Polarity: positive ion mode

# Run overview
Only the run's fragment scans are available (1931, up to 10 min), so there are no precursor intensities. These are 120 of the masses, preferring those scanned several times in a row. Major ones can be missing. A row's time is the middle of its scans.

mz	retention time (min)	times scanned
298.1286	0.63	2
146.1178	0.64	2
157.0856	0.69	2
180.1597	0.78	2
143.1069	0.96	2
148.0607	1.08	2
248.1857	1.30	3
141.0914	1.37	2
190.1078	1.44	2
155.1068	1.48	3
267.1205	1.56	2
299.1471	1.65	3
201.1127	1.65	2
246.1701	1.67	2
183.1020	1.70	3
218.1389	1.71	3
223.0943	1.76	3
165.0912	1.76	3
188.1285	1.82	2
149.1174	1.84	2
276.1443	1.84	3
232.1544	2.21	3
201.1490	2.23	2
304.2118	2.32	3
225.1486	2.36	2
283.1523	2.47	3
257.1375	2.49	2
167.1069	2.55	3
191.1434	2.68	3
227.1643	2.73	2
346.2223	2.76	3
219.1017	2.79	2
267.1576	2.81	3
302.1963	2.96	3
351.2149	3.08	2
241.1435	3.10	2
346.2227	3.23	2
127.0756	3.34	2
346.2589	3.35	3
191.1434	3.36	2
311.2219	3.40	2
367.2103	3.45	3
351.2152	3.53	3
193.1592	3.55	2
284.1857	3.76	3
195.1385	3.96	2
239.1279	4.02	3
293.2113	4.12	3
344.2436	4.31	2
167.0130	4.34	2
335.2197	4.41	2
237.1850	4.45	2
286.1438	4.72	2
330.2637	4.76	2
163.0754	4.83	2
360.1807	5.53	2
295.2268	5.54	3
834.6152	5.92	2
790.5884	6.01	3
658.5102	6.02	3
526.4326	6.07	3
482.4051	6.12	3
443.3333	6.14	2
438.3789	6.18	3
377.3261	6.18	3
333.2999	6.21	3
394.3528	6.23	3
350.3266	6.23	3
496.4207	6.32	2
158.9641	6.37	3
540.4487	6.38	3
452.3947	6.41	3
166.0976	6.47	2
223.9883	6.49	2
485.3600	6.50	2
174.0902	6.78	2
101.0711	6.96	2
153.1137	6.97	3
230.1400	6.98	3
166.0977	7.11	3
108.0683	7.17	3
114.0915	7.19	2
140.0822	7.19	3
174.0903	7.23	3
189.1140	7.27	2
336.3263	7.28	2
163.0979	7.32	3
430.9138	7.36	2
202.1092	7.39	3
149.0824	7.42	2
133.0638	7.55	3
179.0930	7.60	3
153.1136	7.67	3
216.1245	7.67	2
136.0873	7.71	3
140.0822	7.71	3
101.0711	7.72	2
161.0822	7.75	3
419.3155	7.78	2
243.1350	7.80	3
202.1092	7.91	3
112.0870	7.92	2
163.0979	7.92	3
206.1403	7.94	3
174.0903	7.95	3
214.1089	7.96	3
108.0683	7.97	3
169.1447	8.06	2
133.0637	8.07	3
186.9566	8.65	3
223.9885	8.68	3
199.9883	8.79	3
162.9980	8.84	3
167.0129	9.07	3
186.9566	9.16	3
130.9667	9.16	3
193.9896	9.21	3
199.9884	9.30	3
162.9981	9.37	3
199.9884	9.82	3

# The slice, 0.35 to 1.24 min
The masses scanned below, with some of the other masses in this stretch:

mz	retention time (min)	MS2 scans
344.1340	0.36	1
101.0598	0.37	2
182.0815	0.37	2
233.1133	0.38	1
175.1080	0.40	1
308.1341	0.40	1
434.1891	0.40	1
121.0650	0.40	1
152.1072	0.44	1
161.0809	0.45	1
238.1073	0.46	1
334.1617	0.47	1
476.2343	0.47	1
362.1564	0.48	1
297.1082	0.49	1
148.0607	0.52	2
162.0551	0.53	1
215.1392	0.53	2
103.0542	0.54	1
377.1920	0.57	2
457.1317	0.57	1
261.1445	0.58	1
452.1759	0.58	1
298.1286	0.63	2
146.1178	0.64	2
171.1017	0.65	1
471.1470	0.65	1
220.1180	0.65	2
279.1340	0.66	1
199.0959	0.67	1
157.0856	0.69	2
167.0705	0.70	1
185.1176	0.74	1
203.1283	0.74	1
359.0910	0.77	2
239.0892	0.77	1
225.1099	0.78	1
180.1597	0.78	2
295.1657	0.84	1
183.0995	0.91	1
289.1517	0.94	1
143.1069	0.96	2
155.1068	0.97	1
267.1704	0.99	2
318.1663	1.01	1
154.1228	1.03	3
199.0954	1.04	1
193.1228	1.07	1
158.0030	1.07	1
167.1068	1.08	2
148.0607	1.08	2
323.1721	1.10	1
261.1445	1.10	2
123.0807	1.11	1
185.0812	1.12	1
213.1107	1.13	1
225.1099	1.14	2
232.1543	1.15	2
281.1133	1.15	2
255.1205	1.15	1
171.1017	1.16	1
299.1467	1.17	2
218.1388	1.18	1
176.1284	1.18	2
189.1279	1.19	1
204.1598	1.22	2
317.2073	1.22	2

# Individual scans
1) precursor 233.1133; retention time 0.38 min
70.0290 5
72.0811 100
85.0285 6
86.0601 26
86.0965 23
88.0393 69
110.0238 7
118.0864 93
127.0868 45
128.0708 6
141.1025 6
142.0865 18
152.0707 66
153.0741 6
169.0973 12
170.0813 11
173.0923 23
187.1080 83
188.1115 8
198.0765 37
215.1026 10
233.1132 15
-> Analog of aspartylleucine (CC(C)CC(NC(=O)C(N)CC(=O)O)C(=O)O); mass difference -14.0157, -CH2. So [M+H]+ of C9H16N2O5. Suggests one CH2 fewer (demethylated form or lower homolog). The scaffold is a hypothesis.
Assigned peaks:
70.0290 C3H4NO+
72.0811 C4H10N+
86.0965 C5H12N+
88.0393 C3H6NO2+
110.0238 C5H4NO2+
118.0864 C5H12NO2+
127.0868 C6H11N2O+
141.1025 C7H13N2O+ loss of C2H4O4
142.0865 C7H12NO2+ loss of C2H5NO3
152.0707 C8H10NO2+
169.0973 C8H13N2O2+ loss of CH2O2 + H2O
170.0813 C8H12NO3+ loss of CH5NO2
173.0923 C7H13N2O3+ loss of C2H4O2
187.1080 C8H15N2O3+ loss of CH2O2
198.0765 C9H12NO4+ loss of H2O + NH3
215.1026 C9H15N2O4+ loss of H2O
233.1132 C9H17N2O5+ precursor

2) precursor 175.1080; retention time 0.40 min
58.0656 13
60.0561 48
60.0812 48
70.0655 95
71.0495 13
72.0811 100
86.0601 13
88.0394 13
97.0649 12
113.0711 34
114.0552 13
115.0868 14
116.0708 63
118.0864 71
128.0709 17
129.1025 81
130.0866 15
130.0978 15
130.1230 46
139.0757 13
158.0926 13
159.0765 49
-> Composition C7H15N2O3+; not identified further. (p = 1.00). Likely class: Carboxylic acids and derivatives.
Assigned peaks:
58.0656 C3H8N+
60.0812 C3H10N+
70.0655 C4H8N+
71.0495 C4H7O+
72.0811 C4H10N+
86.0601 C4H8NO+ loss of C3H7NO2
88.0394 C3H6NO2+ loss of C4H9NO
97.0649 C6H9O+ loss of CH6N2O2
113.0711 C5H9N2O+ loss of C2H6O2
114.0552 C5H8NO2+ loss of C2H7NO
115.0868 C5H11N2O+ loss of C2H4O2
116.0708 C5H10NO2+ loss of C2H5NO
118.0864 C5H12NO2+ loss of C2H3NO
128.0709 C6H10NO2+ loss of CH5NO
129.1025 C6H13N2O+ loss of CH2O2
130.0866 C6H12NO2+ loss of CH3NO
159.0765 C6H11N2O3+ loss of CH4

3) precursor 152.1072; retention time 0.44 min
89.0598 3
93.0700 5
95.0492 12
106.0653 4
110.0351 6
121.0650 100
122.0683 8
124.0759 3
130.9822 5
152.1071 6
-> Composition C9H14NO+; not identified further. (p = 1.00).
Assigned peaks:
93.0700 C7H9+ loss of C2H5NO
95.0492 C6H7O+ loss of C3H7N
121.0650 C8H9O+ loss of CH5N
152.1071 C9H14NO+ precursor

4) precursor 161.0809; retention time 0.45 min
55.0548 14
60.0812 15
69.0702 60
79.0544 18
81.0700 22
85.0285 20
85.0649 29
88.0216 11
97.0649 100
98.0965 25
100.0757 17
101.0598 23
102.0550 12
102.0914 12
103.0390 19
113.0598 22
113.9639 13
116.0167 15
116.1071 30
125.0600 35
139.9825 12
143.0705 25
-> C7H13O4+; most likely C7H12O4 as [M+H]+. No structure assigned. (p = 0.93).
Assigned peaks:
55.0548 C4H7+
69.0702 C5H9+ loss of C2H4O4
79.0544 C6H7+
81.0700 C6H9+ loss of CH4O4
85.0285 C4H5O2+ loss of C3H8O2
85.0649 C5H9O+ loss of C2H4O3
97.0649 C6H9O+ loss of CH2O2 + H2O
101.0598 C5H9O2+ loss of C2H4O2
103.0390 C4H7O3+ loss of C3H6O
113.0598 C6H9O2+ loss of CH4O2
125.0600 C7H9O2+ loss of 2 H2O
143.0705 C7H11O3+ loss of H2O

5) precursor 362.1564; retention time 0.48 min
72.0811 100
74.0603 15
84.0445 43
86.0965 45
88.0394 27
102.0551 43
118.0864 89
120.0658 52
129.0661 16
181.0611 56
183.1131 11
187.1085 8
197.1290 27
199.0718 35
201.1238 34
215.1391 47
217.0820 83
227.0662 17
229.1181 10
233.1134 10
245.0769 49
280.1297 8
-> C14H24N3O8+; most likely C14H23N3O8 as [M+H]+. No structure assigned. (p = 0.96).
Assigned peaks:
72.0811 C4H10N+
74.0603 C3H8NO+
84.0445 C4H6NO+
86.0965 C5H12N+
88.0394 C3H6NO2+
102.0551 C4H8NO2+
118.0864 C5H12NO2+
120.0658 C4H10NO3+
129.0661 C5H9N2O2+
181.0611 C8H9N2O3+
183.1131 C9H15N2O2+
187.1085 C8H15N2O3+
197.1290 C10H17N2O2+
199.0718 C8H11N2O4+
201.1238 C9H17N2O3+
215.1391 C10H19N2O3+
217.0820 C8H13N2O5+
227.0662 C9H11N2O5+
229.1181 C10H17N2O4+
233.1134 C9H17N2O5+
245.0769 C9H13N2O6+
280.1297 C13H18N3O4+

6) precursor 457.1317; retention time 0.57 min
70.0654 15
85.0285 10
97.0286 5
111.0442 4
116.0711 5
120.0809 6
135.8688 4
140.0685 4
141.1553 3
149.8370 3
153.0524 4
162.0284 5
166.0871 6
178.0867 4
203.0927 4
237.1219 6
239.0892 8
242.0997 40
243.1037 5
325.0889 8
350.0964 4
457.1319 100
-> Precursor loses C5H8O4 to 325.0889. Low-mass fragments fit 120.0809 C8H10N+, 116.0711 C5H10NO2+, 111.0442 C6H7O2+, 97.0286 C5H5O2+, 85.0285 C4H5O2+, 70.0654 C4H8N+. No formula scored well. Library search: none.

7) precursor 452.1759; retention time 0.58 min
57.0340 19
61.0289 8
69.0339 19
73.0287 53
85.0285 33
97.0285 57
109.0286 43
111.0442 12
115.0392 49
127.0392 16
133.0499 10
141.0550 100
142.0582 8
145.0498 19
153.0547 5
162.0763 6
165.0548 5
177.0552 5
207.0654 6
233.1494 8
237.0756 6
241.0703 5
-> C18H30NO12+; most likely C18H26O12 as [M+NH4]+. No structure assigned. (p = 0.98). Likely class: Organooxygen compounds.
Assigned peaks:
57.0340 C3H5O+
61.0289 C2H5O2+
69.0339 C4H5O+
73.0287 C3H5O2+
85.0285 C4H5O2+
97.0285 C5H5O2+
109.0286 C6H5O2+
111.0442 C6H7O2+
115.0392 C5H7O3+
127.0392 C6H7O3+
133.0499 C5H9O4+
141.0550 C7H9O3+
145.0498 C6H9O4+
153.0547 C8H9O3+
162.0763 C6H12NO4+
165.0548 C9H9O3+
177.0552 C10H9O3+
207.0654 C11H11O4+
237.0756 C12H13O5+
241.0703 C11H13O6+

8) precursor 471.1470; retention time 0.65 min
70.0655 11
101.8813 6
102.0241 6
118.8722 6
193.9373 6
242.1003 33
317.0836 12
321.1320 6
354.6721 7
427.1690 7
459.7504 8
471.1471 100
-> Low-mass fragments fit 70.0655 C4H8N+. No formula scored well. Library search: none.

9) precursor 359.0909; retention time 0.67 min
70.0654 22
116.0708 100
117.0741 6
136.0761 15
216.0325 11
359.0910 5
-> C14H19N2O7S+; most likely C14H18N2O7S as [M+H]+. No structure assigned. (p = 0.99). Likely class: Carboxylic acids and derivatives.
Assigned peaks:
70.0654 C4H8N+
116.0708 C5H10NO2+
136.0761 C8H10NO+
216.0325 C8H10NO4S+
359.0910 C14H19N2O7S+ precursor
Ranked candidates for C14H18N2O7S [M+H]+:
0.21 NC(Cc1ccc(OS(=O)(=O)O)cc1)C(=O)N1CCCC1C(=O)O (in silico)
0.79 none of these

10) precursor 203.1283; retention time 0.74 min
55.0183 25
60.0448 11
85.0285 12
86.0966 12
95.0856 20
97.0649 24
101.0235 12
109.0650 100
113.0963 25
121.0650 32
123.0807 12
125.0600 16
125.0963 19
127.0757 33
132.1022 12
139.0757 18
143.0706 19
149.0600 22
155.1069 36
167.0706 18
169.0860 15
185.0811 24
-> Low-mass fragments fit 155.1069 C9H15O2+, 143.0706 C7H11O3+, 132.1022 C6H14NO2+, 127.0757 C7H11O2+, 125.0963 C8H13O+, 113.0963 C7H13O+, 101.0235 C4H5O3+, 97.0649 C6H9O+, 95.0856 C7H11+, 86.0966 C5H12N+, 85.0285 C4H5O2+, 55.0183 C3H3O+. No formula scored well. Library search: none.

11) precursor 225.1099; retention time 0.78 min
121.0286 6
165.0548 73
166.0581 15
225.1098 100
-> Composition C10H18NaO4+; not identified further. This ion alone may not settle the call.

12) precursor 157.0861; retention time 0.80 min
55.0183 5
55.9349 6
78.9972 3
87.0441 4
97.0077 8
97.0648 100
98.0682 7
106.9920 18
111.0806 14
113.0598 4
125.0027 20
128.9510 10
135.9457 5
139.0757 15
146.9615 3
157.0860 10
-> C8H13O3+; most likely C8H12O3 as [M+H]+. No structure assigned. (p = 0.74).
Assigned peaks:
55.0183 C3H3O+
87.0441 C4H7O2+ loss of C4H6O
97.0648 C6H9O+ loss of C2H4O2
111.0806 C7H11O+ loss of CH2O2
139.0757 C8H11O2+ loss of H2O
157.0860 C8H13O3+ precursor

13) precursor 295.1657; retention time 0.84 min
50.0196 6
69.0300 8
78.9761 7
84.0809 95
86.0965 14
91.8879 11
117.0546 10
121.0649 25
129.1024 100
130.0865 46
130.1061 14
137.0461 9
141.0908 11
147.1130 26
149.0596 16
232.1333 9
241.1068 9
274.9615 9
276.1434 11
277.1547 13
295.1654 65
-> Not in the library, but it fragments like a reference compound (NCCCCC(NC(=O)Cc1ccccc1)C(=O)O) offset by +30.0106 = +CH2O. Ion C15H23N2O4+, neutral C15H22N2O4. Treat the relationship as a lead only.
Assigned peaks:
84.0809 C5H10N+
121.0649 C8H9O+
129.1024 C6H13N2O+
130.0865 C6H12NO2+
147.1130 C6H15N2O2+
232.1333 C14H18NO2+ loss of CH5NO2
277.1547 C15H21N2O3+ loss of H2O
295.1654 C15H23N2O4+ precursor

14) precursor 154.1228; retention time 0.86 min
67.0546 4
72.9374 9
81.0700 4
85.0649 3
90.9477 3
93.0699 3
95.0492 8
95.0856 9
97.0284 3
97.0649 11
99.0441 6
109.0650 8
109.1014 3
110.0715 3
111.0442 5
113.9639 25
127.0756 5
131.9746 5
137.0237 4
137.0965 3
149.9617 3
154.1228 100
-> Composition C9H16NO+; not identified further.

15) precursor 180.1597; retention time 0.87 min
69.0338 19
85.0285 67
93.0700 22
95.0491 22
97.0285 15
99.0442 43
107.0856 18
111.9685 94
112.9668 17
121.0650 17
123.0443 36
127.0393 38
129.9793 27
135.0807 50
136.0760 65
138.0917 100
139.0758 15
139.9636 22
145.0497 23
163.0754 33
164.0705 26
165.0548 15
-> Likely inorganic or metal-containing ion. A better scan would help confirm this. (p = 0.78)

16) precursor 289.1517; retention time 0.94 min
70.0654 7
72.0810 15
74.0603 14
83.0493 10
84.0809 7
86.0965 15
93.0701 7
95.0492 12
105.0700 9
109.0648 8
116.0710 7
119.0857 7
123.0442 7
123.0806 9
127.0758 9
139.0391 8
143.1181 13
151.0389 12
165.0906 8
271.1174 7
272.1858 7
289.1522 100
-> Tentative composition C14H22N2NaO3+. This ion alone may not settle the call. (p = 0.73).
Assigned peaks:
70.0654 C4H8N+
72.0810 C4H10N+
74.0603 C3H8NO+
83.0493 C5H7O+
84.0809 C5H10N+
86.0965 C5H12N+
93.0701 C7H9+
95.0492 C6H7O+
105.0700 C8H9+
109.0648 C7H9O+
116.0710 C5H10NO2+
119.0857 C9H11+
123.0442 C7H7O2+
123.0806 C8H11O+
127.0758 C7H11O2+
139.0391 C7H7O3+
143.1181 C7H15N2O+
151.0389 C8H7O3+
165.0906 C10H13O2+
289.1522 C14H22N2NaO3+ precursor

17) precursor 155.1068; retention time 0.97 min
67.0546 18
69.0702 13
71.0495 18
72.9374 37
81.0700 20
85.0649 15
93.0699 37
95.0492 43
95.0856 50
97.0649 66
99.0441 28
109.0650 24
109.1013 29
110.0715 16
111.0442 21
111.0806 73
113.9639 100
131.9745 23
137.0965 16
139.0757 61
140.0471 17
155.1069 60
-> C9H15O2+; most likely C9H14O2 as [M+H]+. No structure assigned. (p = 0.96).
Assigned peaks:
67.0546 C5H7+ loss of C4H8O2
69.0702 C5H9+ loss of C4H6O2
71.0495 C4H7O+ loss of C5H8O
81.0700 C6H9+ loss of C3H6O2
85.0649 C5H9O+ loss of C4H6O
93.0699 C7H9+ loss of C2H6O2
95.0492 C6H7O+ loss of C3H8O
95.0856 C7H11+ loss of C2H4O2
97.0649 C6H9O+ loss of C3H6O
99.0441 C5H7O2+ loss of C4H8
109.0650 C7H9O+ loss of C2H6O
109.1013 C8H13+ loss of CH2O2
111.0442 C6H7O2+ loss of C3H8
111.0806 C7H11O+ loss of C2H4O
137.0965 C9H13O+ loss of H2O
139.0757 C8H11O2+ loss of CH4
155.1069 C9H15O2+ precursor

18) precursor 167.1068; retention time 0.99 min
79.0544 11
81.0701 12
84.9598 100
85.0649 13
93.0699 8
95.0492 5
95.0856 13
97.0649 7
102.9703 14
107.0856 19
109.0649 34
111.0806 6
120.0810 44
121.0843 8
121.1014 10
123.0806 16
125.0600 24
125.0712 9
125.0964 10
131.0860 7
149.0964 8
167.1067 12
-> Precursor loses C3H6 to 125.0600, C2H4O2 to 107.0856. Low-mass fragments fit 149.0964 C10H13O+, 125.0964 C8H13O+, 125.0712 C6H9N2O+, 125.0600 C7H9O2+, 123.0806 C8H11O+, 121.1014 C9H13+, 120.0810 C8H10N+, 111.0806 C7H11O+, 109.0649 C7H9O+, 107.0856 C8H11+, 97.0649 C6H9O+, 95.0856 C7H11+, 95.0492 C6H7O+, 93.0699 C7H9+, 85.0649 C5H9O+, 81.0701 C6H9+, 79.0544 C6H7+. No formula scored well. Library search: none.

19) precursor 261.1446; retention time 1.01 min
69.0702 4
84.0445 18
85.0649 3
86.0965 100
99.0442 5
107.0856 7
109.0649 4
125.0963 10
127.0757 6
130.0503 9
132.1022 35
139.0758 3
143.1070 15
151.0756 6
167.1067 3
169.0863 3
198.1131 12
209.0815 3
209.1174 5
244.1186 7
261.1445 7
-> [M+H]+ of C11H20N2O5; a weak lead is gamma-Glutamylleucine, CC(C)CC(NC(=O)CCC(N)C(=O)O)C(=O)O or something close to it. (p = 0.55). Likely class: Carboxylic acids and derivatives.
Assigned peaks:
84.0445 C4H6NO+
86.0965 C5H12N+
99.0442 C5H7O2+
107.0856 C8H11+
125.0963 C8H13O+
127.0757 C7H11O2+
130.0503 C5H8NO3+
132.1022 C6H14NO2+
143.1070 C8H15O2+
151.0756 C9H11O2+
198.1131 C10H16NO3+ loss of CH5NO2
244.1186 C11H18NO5+ loss of NH3
261.1445 C11H21N2O5+ precursor
Ranked candidates for C11H20N2O5 [M+H]+:
0.35 gamma-Glutamylleucine, CC(C)CC(NC(=O)CCC(N)C(=O)O)C(=O)O
0.26 gamma-Glu-Ile, CCC(C)C(NC(=O)CCC(N)C(=O)O)C(=O)O
0.08 2-[[(4S)-4-amino-4-carboxybutanoyl]amino]hexanoic acid, CCCCC(NC(=O)CCC(N)C(=O)O)C(=O)O
0.31 none of these

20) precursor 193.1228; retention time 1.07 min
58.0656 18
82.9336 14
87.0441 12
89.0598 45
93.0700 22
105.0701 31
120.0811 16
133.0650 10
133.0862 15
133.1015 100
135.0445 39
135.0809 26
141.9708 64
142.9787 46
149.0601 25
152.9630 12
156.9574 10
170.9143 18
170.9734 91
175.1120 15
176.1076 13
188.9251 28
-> Precursor loses H2O to 175.1120, C2H4O2 to 133.1015. Low-mass fragments fit 135.0809 C9H11O+, 133.1015 C10H13+, 120.0811 C8H10N+, 105.0701 C8H9+, 93.0700 C7H9+, 89.0598 C4H9O2+, 87.0441 C4H7O2+, 58.0656 C3H8N+. No formula scored well. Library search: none.

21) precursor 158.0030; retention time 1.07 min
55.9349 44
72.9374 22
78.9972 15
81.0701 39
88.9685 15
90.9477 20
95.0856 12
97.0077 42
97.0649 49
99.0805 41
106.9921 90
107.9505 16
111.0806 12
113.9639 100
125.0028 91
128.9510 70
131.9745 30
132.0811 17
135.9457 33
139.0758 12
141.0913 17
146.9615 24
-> Reads as iron adduct ion (FeC5H10O2+). (p = 0.97)

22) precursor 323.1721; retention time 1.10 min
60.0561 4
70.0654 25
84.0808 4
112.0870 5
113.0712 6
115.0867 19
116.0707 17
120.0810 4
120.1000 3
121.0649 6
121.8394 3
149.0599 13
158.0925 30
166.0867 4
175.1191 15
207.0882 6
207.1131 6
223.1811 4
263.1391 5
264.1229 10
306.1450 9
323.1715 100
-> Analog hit: a known compound | NC(=NCCCC(N)C(=O)O)NC(=O)CCc1ccccc1 | [M+H]+ | delta +15.9949 | +O. So [M+H]+ of C15H22N4O4. Treat the relationship as a lead only.
Assigned peaks:
70.0654 C4H8N+
112.0870 C5H10N3+
113.0712 C5H9N2O+
115.0867 C5H11N2O+
116.0707 C5H10NO2+
121.0649 C8H9O+
149.0599 C9H9O2+
158.0925 C6H12N3O2+
166.0867 C9H12NO2+
175.1191 C6H15N4O2+
263.1391 C14H19N2O3+ loss of CH4N2O
264.1229 C14H18NO4+ loss of CH5N3
306.1450 C15H20N3O4+ loss of NH3
323.1715 C15H23N4O4+ precursor

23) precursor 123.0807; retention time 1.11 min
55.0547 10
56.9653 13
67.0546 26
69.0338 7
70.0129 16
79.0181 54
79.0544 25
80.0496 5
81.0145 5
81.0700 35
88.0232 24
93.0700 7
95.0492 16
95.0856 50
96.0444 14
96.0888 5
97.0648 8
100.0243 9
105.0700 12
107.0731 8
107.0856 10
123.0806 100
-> C8H11O+; most likely C8H10O as [M+H]+. No structure assigned. (p = 0.84).
Assigned peaks:
55.0547 C4H7+ loss of C4H4O
67.0546 C5H7+ loss of C3H4O
69.0338 C4H5O+ loss of C4H6
79.0181 C5H3O+ loss of C3H8
79.0544 C6H7+ loss of C2H4O
81.0700 C6H9+ loss of C2H2O
93.0700 C7H9+ loss of CH2O
95.0492 C6H7O+ loss of C2H4
95.0856 C7H11+ loss of CO
97.0648 C6H9O+ loss of C2H2
105.0700 C8H9+ loss of H2O
123.0806 C8H11O+ precursor

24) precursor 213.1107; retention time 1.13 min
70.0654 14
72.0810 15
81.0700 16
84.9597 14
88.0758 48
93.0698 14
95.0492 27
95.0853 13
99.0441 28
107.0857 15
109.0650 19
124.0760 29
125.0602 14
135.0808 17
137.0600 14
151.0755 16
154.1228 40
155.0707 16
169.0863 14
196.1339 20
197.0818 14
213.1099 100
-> Low-mass fragments fit 169.0863 C9H13O3+, 155.0707 C8H11O3+, 137.0600 C8H9O2+, 135.0808 C9H11O+, 125.0602 C7H9O2+, 109.0650 C7H9O+, 107.0857 C8H11+, 99.0441 C5H7O2+, 95.0853 C7H11+, 95.0492 C6H7O+, 93.0698 C7H9+, 88.0758 C4H10NO+, 81.0700 C6H9+, 72.0810 C4H10N+, 70.0654 C4H8N+. No formula scored well. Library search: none.

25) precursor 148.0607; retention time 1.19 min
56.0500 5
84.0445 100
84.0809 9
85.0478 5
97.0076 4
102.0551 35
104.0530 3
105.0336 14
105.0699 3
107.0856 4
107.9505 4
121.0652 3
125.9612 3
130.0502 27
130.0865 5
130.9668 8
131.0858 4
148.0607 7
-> [M+H]+ of C5H9NO4; best candidate, uncertain: glutamic acid, NC(CCC(=O)O)C(=O)O. A better scan would help confirm this. (p = 0.54).
Assigned peaks:
56.0500 C3H6N+ loss of C2H4O4
84.0445 C4H6NO+ loss of CH2O2 + H2O
102.0551 C4H8NO2+ loss of CH2O2
130.0502 C5H8NO3+ loss of H2O
148.0607 C5H10NO4+ precursor
Ranked candidates for C5H9NO4 [M+H]+:
0.54 glutamic acid, NC(CCC(=O)O)C(=O)O
0.46 none of these

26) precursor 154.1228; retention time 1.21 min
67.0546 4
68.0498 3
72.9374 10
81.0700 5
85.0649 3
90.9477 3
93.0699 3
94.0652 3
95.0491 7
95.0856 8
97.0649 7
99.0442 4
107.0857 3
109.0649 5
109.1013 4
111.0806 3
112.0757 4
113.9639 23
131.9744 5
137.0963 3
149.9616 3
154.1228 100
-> Composition C9H16NO+; not identified further. May be an in-source fragment. (p = 0.90).
Assigned peaks:
67.0546 C5H7+ loss of C4H9NO
68.0498 C4H6N+ loss of C5H10O
81.0700 C6H9+ loss of C3H7NO
85.0649 C5H9O+ loss of C4H7N
93.0699 C7H9+ loss of C2H7NO
94.0652 C6H8N+ loss of C3H8O
95.0491 C6H7O+ loss of C3H9N
95.0856 C7H11+ loss of C2H5NO
97.0649 C6H9O+ loss of C3H7N
107.0857 C8H11+ loss of CH5NO
109.0649 C7H9O+ loss of C2H7N
109.1013 C8H13+ loss of CH3NO
111.0806 C7H11O+ loss of C2H5N
112.0757 C6H10NO+ loss of C3H6
137.0963 C9H13O+ loss of NH3
154.1228 C9H16NO+ precursor

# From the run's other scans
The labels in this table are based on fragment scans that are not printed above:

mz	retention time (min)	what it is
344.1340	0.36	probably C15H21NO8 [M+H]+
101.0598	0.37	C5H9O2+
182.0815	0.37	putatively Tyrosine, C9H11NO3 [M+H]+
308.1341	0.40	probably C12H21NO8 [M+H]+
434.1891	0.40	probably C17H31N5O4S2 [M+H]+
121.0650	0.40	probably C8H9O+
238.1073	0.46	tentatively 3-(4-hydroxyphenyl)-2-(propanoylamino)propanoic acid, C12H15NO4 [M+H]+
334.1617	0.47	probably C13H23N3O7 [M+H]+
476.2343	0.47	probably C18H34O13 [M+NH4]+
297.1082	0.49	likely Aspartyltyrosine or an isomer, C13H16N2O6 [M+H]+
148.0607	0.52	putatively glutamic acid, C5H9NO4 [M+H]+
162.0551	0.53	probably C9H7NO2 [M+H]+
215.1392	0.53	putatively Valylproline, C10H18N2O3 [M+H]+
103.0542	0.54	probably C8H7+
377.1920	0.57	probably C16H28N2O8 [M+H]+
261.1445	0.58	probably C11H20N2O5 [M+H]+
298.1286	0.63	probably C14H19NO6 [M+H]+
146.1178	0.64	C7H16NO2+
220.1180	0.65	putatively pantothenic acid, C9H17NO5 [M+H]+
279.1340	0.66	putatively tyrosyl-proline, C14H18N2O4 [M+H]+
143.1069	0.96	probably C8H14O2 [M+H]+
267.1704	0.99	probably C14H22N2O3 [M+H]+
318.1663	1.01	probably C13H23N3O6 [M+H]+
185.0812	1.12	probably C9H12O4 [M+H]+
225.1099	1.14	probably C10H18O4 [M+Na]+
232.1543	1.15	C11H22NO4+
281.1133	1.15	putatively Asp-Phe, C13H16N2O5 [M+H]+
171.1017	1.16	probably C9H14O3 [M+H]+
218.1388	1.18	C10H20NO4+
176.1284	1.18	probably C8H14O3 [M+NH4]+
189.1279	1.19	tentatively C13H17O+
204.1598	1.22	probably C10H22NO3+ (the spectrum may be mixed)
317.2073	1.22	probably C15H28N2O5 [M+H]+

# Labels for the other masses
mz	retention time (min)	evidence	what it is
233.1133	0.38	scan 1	probably C9H16N2O5 [M+H]+
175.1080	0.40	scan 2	C7H15N2O3+
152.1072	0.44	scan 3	C9H14NO+
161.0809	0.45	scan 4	probably C7H12O4 [M+H]+
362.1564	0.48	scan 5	probably C14H23N3O8 [M+H]+
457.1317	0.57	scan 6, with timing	probably [M+Na]+ of the molecule that gives 452.1759 (C18H26O12)
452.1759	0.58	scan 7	probably C18H26O12 [M+NH4]+
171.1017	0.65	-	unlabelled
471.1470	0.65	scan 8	unlabelled
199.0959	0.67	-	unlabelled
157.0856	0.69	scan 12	probably C8H12O3 [M+H]+
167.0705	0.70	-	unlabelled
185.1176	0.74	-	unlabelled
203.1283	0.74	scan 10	unlabelled
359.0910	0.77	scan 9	probably C14H18N2O7S [M+H]+
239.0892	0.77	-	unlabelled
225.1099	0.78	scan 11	probably C10H18NaO4+
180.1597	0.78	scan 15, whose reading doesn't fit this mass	unlabelled
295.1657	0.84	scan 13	C15H23N2O4+
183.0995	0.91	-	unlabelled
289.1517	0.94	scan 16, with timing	probably [M+Na]+ of the molecule that gives 267.1704 (C14H22N2O3)
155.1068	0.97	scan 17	probably C9H14O2 [M+H]+
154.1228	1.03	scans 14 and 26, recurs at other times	probably C9H16NO+ (perhaps background, or a peak's tail)
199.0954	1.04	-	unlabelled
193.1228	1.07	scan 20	unlabelled
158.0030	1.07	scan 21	probably an iron adduct ion
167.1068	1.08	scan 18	unlabelled
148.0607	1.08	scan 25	tentatively glutamic acid, C5H9NO4 [M+H]+
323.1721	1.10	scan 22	probably C15H22N4O4 [M+H]+
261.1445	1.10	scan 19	tentatively gamma-Glutamylleucine or an isomer, C11H20N2O5 [M+H]+
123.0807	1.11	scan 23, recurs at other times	probably C8H10O [M+H]+ (perhaps background, or a peak's tail)
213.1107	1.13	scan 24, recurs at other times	unlabelled (perhaps background, or a peak's tail)
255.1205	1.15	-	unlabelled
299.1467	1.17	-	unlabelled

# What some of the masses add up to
- At 0.58 min, 2 masses probably come from one molecule, C18H26O12: 452.1759 [M+NH4]+ and 457.1317 [M+Na]+.
- At 0.99 min, 2 masses probably come from one molecule, C14H22N2O3: 267.1704 [M+H]+ and 289.1517 [M+Na]+.